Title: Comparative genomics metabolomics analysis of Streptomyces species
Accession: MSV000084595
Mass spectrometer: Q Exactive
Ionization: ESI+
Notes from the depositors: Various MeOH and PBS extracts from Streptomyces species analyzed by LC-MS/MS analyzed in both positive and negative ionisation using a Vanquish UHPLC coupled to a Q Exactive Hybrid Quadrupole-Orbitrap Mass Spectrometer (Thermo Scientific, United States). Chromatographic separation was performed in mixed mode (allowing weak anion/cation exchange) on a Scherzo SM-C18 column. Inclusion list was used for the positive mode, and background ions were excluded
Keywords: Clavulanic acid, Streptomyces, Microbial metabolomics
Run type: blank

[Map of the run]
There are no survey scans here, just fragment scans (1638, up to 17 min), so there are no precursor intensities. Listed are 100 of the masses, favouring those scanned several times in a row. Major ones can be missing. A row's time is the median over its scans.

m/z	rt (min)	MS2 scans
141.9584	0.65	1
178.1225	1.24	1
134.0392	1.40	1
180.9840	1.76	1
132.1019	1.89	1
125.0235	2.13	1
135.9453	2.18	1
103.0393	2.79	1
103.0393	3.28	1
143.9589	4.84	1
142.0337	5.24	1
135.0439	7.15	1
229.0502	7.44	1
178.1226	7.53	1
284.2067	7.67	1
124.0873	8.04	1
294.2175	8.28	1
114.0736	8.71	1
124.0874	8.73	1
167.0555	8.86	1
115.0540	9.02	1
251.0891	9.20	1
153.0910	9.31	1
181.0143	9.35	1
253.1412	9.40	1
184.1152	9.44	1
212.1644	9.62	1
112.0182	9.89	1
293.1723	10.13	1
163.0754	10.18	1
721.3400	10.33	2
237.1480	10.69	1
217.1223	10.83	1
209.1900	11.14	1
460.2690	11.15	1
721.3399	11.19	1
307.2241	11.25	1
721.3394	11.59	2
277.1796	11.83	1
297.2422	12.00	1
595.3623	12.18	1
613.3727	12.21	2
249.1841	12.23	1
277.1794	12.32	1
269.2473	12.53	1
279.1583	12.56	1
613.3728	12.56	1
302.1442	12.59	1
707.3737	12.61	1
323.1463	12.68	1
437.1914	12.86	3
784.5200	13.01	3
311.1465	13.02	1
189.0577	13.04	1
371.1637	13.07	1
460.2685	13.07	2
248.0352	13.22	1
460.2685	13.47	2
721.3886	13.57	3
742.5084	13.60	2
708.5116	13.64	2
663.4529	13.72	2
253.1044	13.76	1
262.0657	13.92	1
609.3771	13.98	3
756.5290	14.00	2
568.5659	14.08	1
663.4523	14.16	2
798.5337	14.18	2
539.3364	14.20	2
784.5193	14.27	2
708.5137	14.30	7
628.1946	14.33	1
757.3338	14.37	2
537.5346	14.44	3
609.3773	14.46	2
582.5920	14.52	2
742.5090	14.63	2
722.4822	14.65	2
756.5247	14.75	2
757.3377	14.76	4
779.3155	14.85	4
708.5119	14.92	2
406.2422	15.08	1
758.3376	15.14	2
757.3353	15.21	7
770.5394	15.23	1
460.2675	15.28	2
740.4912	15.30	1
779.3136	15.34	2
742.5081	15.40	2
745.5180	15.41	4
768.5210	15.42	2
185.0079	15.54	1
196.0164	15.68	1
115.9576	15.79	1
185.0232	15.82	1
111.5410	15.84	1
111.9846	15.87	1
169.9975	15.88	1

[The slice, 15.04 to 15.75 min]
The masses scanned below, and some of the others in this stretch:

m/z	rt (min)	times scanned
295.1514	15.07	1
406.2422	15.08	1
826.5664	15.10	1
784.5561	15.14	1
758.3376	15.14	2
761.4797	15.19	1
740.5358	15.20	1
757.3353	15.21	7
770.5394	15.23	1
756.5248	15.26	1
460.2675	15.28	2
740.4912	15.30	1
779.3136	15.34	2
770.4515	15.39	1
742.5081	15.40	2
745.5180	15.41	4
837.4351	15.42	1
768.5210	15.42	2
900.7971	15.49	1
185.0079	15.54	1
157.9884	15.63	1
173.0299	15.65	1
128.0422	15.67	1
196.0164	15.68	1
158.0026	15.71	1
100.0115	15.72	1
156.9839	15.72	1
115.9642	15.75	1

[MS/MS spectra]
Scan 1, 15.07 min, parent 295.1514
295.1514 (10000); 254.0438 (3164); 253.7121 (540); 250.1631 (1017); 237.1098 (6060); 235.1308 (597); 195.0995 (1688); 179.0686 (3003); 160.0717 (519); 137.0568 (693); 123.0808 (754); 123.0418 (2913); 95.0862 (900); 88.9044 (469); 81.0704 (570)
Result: Ion C14H24NaO5+, likely [M+Na]+ of C14H24O5; structure open. (p = 0.73).
Peak formulas, by exact mass:
81.0704 C6H9+
95.0862 C7H11+
123.0418 C5H8NaO2+ (loss of C9H16O3)
123.0808 C8H11O+ (loss of C6H13NaO4)
137.0568 C6H10NaO2+ (loss of C8H14O3)
179.0686 C8H12NaO3+ (loss of C6H12O2)
195.0995 C9H16NaO3+ (loss of C5H8O2)
235.1308 C12H20NaO3+ (loss of C2H4O2)
237.1098 C11H18NaO4+ (loss of C3H6O)
295.1514 precursor

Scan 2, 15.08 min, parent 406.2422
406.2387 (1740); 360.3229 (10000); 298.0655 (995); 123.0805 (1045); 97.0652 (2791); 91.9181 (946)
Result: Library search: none. No formula scored well. By mass alone: 123.0805 C8H11O+, 97.0652 C6H9O+.

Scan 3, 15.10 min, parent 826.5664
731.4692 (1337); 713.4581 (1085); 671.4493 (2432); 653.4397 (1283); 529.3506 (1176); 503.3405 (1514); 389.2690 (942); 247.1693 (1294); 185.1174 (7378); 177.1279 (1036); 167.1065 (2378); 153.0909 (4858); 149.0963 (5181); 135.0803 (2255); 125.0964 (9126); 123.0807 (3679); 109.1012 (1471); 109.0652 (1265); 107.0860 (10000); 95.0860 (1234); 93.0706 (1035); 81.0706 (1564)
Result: Tentatively COC1CC(CC2CCC(C)C(C(C)C(=O)O)O2)OC2(OC(C)(C3CCC(C)(C4OC(C5OC(COC(=O)C(C)C)(OC)C(C)CC5C)CC4C)O3)CC2C)C1C or a related isomer (C45H76O12, [M+NH4]+). (p = 0.51).
Peak formulas, by exact mass:
81.0706 C6H9+
93.0706 C7H9+
95.0860 C7H11+
107.0860 C8H11+
109.0652 C7H9O+
109.1012 C8H13+
123.0807 C8H11O+
125.0964 C8H13O+
135.0803 C9H11O+
149.0963 C10H13O+
153.0909 C9H13O2+
167.1065 C10H15O2+
177.1279 C12H17O+
185.1174 C10H17O3+
247.1693 C16H23O2+
389.2690 C24H37O4+
Chance of each structure for C45H76O12 [M+NH4]+:
COC1CC(CC2CCC(C)C(C(C)C(=O)O)O2)OC2(OC(C)(C3CCC(C)(C4OC(C5OC(COC(=O)C(C)C)(OC)C(C)CC5C)CC4C)O3)CC2C)C1C 18%
COC(=O)C(C)C1OC(CC2CC(OC)C(C)C3(O2)OC(C)(C2CCC(C)(C4OC(C5OC(O)(COC(=O)C(C)C)C(C)CC5C)CC4C)O2)CC3C)CCC1C (in silico) 3%
none of these 79%

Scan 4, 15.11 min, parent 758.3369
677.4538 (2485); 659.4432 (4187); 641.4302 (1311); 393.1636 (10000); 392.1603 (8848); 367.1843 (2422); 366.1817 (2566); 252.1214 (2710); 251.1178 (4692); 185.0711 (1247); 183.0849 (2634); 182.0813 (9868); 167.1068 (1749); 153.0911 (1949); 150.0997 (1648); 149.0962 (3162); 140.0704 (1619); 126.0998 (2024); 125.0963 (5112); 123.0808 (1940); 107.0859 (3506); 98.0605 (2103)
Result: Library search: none. No formula scored well. By mass alone: 149.0962 C10H13O+, 125.0963 C8H13O+, 123.0808 C8H11O+, 107.0859 C8H11+, 98.0605 C5H8NO+.

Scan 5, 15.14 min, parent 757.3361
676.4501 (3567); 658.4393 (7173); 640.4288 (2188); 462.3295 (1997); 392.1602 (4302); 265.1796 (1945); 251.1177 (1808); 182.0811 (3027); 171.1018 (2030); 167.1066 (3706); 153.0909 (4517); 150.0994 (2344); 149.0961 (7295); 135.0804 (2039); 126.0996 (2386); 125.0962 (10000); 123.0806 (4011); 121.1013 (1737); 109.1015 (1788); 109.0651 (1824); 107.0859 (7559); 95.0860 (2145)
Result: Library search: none. No formula scored well. By mass alone: 171.1018 C9H15O3+, 149.0961 C10H13O+, 135.0804 C9H11O+, 125.0962 C8H13O+, 123.0806 C8H11O+, 121.1013 C9H13+, 109.1015 C8H13+, 109.0651 C7H9O+, 107.0859 C8H11+, 95.0860 C7H11+.

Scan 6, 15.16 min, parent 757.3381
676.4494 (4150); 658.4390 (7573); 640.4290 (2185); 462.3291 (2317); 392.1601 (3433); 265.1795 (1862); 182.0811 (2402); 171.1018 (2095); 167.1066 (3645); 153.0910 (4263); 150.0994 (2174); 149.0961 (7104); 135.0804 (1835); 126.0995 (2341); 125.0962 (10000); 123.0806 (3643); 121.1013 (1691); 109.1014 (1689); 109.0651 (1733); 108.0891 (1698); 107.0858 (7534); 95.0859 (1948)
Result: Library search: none. No formula scored well. By mass alone: 171.1018 C9H15O3+, 149.0961 C10H13O+, 135.0804 C9H11O+, 125.0962 C8H13O+, 123.0806 C8H11O+, 121.1013 C9H13+, 109.1014 C8H13+, 109.0651 C7H9O+, 107.0858 C8H11+, 95.0859 C7H11+.

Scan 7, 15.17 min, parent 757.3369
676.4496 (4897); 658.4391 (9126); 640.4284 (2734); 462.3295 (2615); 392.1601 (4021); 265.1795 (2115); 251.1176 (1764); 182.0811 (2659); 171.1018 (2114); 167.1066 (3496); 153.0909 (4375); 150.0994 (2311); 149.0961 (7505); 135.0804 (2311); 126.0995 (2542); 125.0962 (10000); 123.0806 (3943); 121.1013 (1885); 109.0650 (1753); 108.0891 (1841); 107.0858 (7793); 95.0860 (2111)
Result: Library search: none. No formula scored well. By mass alone: 171.1018 C9H15O3+, 149.0961 C10H13O+, 135.0804 C9H11O+, 125.0962 C8H13O+, 123.0806 C8H11O+, 121.1013 C9H13+, 109.0650 C7H9O+, 107.0858 C8H11+, 95.0860 C7H11+.

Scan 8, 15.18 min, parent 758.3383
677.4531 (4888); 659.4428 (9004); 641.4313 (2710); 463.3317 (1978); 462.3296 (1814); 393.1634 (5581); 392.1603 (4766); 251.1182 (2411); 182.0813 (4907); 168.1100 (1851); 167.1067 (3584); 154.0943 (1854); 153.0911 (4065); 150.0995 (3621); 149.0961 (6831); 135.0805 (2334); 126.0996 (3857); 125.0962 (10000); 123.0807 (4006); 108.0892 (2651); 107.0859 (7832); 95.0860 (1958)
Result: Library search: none. No formula scored well. By mass alone: 149.0961 C10H13O+, 135.0805 C9H11O+, 125.0962 C8H13O+, 123.0807 C8H11O+, 107.0859 C8H11+, 95.0860 C7H11+.

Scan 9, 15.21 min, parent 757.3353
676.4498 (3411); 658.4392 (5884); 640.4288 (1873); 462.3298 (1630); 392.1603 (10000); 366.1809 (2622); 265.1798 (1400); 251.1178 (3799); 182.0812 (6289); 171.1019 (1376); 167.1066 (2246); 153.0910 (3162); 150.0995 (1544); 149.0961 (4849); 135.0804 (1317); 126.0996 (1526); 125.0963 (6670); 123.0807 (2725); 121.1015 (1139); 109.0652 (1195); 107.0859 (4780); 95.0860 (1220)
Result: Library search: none. No formula scored well. By mass alone: 171.1019 C9H15O3+, 149.0961 C10H13O+, 135.0804 C9H11O+, 125.0963 C8H13O+, 123.0807 C8H11O+, 121.1015 C9H13+, 109.0652 C7H9O+, 107.0859 C8H11+, 95.0860 C7H11+.

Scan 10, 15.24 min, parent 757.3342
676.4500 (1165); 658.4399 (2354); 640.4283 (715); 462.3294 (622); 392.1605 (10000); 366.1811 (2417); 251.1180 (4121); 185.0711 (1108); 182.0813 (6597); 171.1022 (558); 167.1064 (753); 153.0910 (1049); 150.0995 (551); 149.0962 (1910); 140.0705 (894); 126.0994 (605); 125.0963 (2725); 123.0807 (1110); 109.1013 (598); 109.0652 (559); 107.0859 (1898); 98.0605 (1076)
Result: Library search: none. Ranked ion formulas (unconfirmed): C30H53N4O18+ 0.16. By mass alone: 171.1022 C9H15O3+, 149.0962 C10H13O+, 140.0705 C7H10NO2+, 125.0963 C8H13O+, 123.0807 C8H11O+, 109.1013 C8H13+, 109.0652 C7H9O+, 107.0859 C8H11+, 98.0605 C5H8NO+.

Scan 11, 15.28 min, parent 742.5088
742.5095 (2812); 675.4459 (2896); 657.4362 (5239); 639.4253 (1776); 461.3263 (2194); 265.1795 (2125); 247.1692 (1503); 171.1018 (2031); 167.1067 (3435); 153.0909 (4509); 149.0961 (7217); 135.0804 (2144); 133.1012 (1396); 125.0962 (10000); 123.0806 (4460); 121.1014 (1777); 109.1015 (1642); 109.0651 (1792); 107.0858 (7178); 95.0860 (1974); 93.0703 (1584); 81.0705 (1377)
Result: [M+NH4]+ of C40H68O11; best candidate, uncertain: Nigericin, COC1CC(CC2CCC(C)C(C(C)C(=O)O)O2)OC2(OC(C)(C3CCC(C)(C4OC(C5OC(O)(CO)C(C)CC5C)CC4C)O3)CC2C)C1C. (p = 0.53).
Peak formulas, by exact mass:
81.0705 C6H9+
93.0703 C7H9+
95.0860 C7H11+
107.0858 C8H11+
109.0651 C7H9O+
109.1015 C8H13+
121.1014 C9H13+
123.0806 C8H11O+
125.0962 C8H13O+
133.1012 C10H13+
135.0804 C9H11O+
149.0961 C10H13O+
153.0909 C9H13O2+
167.1067 C10H15O2+
171.1018 C9H15O3+
247.1692 C16H23O2+
265.1795 C16H25O3+
461.3263 C28H45O5+
639.4253 C39H59O7+
657.4362 C39H61O8+
742.5095 precursor
Chance of each structure for C40H68O11 [M+NH4]+:
Nigericin, COC1CC(CC2CCC(C)C(C(C)C(=O)O)O2)OC2(OC(C)(C3CCC(C)(C4OC(C5OC(O)(CO)C(C)CC5C)CC4C)O3)CC2C)C1C 53%
Abierixin, COC1CC(CC(O)CCC(C)C=C(C)C(=O)O)OC2(OC(C)(C3CCC(C)(C4OC(C5OC(O)(CO)C(C)CC5C)CC4C)O3)CC2C)C1C 12%
CC1CC(C)C(O)(CO)OC1C1CC(C)C(C2(C)CCC(C3(C)CC(C)C4(OC(CC5CCC(C)C(C(C)C(=O)O)O5)CC(CO)C4C)O3)O2)O1 4%
none of these 31%

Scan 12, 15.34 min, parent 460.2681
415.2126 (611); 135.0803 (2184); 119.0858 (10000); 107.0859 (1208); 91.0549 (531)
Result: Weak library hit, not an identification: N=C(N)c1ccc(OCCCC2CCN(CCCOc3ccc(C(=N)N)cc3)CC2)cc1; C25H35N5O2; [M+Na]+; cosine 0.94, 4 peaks. Ranked ion formulas (unconfirmed): C26H38NO6+ 0.27. By mass alone: 135.0803 C9H11O+, 119.0858 C9H11+, 107.0859 C8H11+, 91.0549 C7H7+.

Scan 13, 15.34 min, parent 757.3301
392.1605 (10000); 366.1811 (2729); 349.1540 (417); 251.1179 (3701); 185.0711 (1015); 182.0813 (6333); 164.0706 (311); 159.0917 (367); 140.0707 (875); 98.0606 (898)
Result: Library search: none. No formula scored well. By mass alone: 140.0707 C7H10NO2+, 98.0606 C5H8NO+.

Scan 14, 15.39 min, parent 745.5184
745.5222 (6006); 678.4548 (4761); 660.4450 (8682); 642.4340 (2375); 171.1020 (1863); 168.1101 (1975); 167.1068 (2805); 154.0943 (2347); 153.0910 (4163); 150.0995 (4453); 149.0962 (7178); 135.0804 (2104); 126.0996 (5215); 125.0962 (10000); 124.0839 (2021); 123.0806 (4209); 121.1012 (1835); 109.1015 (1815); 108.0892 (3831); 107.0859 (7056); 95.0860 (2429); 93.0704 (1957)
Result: Best ion formula, uncertain: C39H73N2O11+. This ion alone may not settle the call. (p = 0.76).
Peak formulas, by exact mass:
93.0704 C7H9+
95.0860 C7H11+
107.0859 C8H11+
109.1015 C8H13+
121.1012 C9H13+
123.0806 C8H11O+
125.0962 C8H13O+
135.0804 C9H11O+
149.0962 C10H13O+
153.0910 C9H13O2+
167.1068 C10H15O2+
171.1020 C9H15O3+
642.4340 C35H62O10+•
660.4450 C35H64O11+•
745.5222 precursor

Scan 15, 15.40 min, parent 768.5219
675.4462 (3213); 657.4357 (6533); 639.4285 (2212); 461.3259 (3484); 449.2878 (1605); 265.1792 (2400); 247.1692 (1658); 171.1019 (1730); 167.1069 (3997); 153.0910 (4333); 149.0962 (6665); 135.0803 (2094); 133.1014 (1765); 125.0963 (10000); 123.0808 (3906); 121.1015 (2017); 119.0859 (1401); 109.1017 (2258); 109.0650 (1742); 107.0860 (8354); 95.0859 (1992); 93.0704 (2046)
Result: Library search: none. No formula scored well. By mass alone: 171.1019 C9H15O3+, 149.0962 C10H13O+, 135.0803 C9H11O+, 133.1014 C10H13+, 125.0963 C8H13O+, 123.0808 C8H11O+, 121.1015 C9H13+, 119.0859 C9H11+, 109.1017 C8H13+, 109.0650 C7H9O+, 107.0860 C8H11+, 95.0859 C7H11+, 93.0704 C7H9+.

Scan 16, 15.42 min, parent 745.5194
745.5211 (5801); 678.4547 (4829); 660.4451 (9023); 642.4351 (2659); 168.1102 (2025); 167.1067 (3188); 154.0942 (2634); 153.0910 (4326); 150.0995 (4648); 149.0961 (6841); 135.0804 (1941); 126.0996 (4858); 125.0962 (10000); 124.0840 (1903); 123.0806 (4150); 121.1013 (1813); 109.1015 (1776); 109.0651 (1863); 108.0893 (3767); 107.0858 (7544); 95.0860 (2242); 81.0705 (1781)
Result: Best ion formula, uncertain: C39H73N2O11+. This ion alone may not settle the call. (p = 0.81).
Peak formulas, by exact mass:
81.0705 C6H9+
95.0860 C7H11+
107.0858 C8H11+
109.0651 C7H9O+
109.1015 C8H13+
121.1013 C9H13+
123.0806 C8H11O+
125.0962 C8H13O+
135.0804 C9H11O+
149.0961 C10H13O+
153.0910 C9H13O2+
167.1067 C10H15O2+
642.4351 C35H62O10+•
660.4451 C35H64O11+•
745.5211 precursor

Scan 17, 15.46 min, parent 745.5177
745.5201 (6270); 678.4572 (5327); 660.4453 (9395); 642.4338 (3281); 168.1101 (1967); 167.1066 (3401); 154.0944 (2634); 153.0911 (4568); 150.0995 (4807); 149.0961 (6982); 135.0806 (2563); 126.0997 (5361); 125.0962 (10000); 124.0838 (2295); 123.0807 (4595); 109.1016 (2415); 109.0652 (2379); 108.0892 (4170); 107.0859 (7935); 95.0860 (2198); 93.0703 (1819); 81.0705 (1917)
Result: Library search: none. No formula scored well. By mass alone: 149.0961 C10H13O+, 135.0806 C9H11O+, 125.0962 C8H13O+, 123.0807 C8H11O+, 109.1016 C8H13+, 109.0652 C7H9O+, 107.0859 C8H11+, 95.0860 C7H11+, 93.0703 C7H9+, 81.0705 C6H9+.

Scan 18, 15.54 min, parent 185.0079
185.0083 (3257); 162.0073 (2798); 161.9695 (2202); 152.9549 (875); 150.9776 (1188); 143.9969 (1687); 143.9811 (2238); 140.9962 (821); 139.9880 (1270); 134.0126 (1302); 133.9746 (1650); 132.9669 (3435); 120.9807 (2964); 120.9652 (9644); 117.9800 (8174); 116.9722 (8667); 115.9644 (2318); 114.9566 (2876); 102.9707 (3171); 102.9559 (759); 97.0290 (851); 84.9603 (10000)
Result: Reads as inorganic or metal-containing ion. (p = 0.80)

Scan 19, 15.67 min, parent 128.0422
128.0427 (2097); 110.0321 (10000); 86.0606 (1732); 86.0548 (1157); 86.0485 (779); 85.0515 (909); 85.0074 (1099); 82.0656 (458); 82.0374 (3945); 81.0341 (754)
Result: The ion is C6H7O3+. What was isolated is the M+1 isotope of that ion.

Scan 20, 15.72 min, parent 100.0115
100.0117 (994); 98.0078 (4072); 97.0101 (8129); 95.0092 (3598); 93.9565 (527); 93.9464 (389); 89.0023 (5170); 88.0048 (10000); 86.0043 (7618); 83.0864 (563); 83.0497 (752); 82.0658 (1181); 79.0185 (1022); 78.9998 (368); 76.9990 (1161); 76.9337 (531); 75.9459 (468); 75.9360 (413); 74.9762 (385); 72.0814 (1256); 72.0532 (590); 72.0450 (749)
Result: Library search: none. No formula scored well.

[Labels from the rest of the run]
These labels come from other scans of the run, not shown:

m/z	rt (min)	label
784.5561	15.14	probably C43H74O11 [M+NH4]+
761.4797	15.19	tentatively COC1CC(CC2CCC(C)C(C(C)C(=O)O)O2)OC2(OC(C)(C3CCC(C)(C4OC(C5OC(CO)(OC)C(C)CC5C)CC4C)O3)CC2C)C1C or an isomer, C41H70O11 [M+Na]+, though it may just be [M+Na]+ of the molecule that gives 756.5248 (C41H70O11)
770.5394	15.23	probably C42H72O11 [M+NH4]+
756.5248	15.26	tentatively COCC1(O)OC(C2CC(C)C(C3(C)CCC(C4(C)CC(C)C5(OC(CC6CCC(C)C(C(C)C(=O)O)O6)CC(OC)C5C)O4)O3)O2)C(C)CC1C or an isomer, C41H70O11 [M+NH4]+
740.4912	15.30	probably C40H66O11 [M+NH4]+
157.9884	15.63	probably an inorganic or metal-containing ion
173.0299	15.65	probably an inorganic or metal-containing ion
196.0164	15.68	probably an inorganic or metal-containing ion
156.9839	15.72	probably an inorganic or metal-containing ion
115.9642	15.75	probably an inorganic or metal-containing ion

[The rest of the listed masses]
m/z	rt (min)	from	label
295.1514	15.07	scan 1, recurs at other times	probably C14H24O5 [M+Na]+ (perhaps background, or a peak's tail)
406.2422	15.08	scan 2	unknown
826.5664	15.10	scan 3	tentatively COC1CC(CC2CCC(C)C(C(C)C(=O)O)O2)OC2(OC(C)(C3CCC(C)(C4OC(C5OC(COC(=O)C(C)C)(OC)C(C)CC5C)CC4C)O3)CC2C)C1C or an isomer, C45H76O12 [M+NH4]+
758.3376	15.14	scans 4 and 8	unknown
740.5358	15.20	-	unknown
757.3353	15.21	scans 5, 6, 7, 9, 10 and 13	unknown
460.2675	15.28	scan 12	unknown
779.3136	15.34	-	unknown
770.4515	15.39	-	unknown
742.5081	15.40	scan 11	tentatively Nigericin, C40H68O11 [M+NH4]+
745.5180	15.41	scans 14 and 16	tentatively C39H73N2O11+
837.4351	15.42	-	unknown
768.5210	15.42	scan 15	unknown
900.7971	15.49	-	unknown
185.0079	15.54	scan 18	probably an inorganic or metal-containing ion
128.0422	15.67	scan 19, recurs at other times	perhaps an isotope peak of C6H7O3+ (perhaps background, or a peak's tail)
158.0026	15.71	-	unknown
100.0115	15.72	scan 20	unknown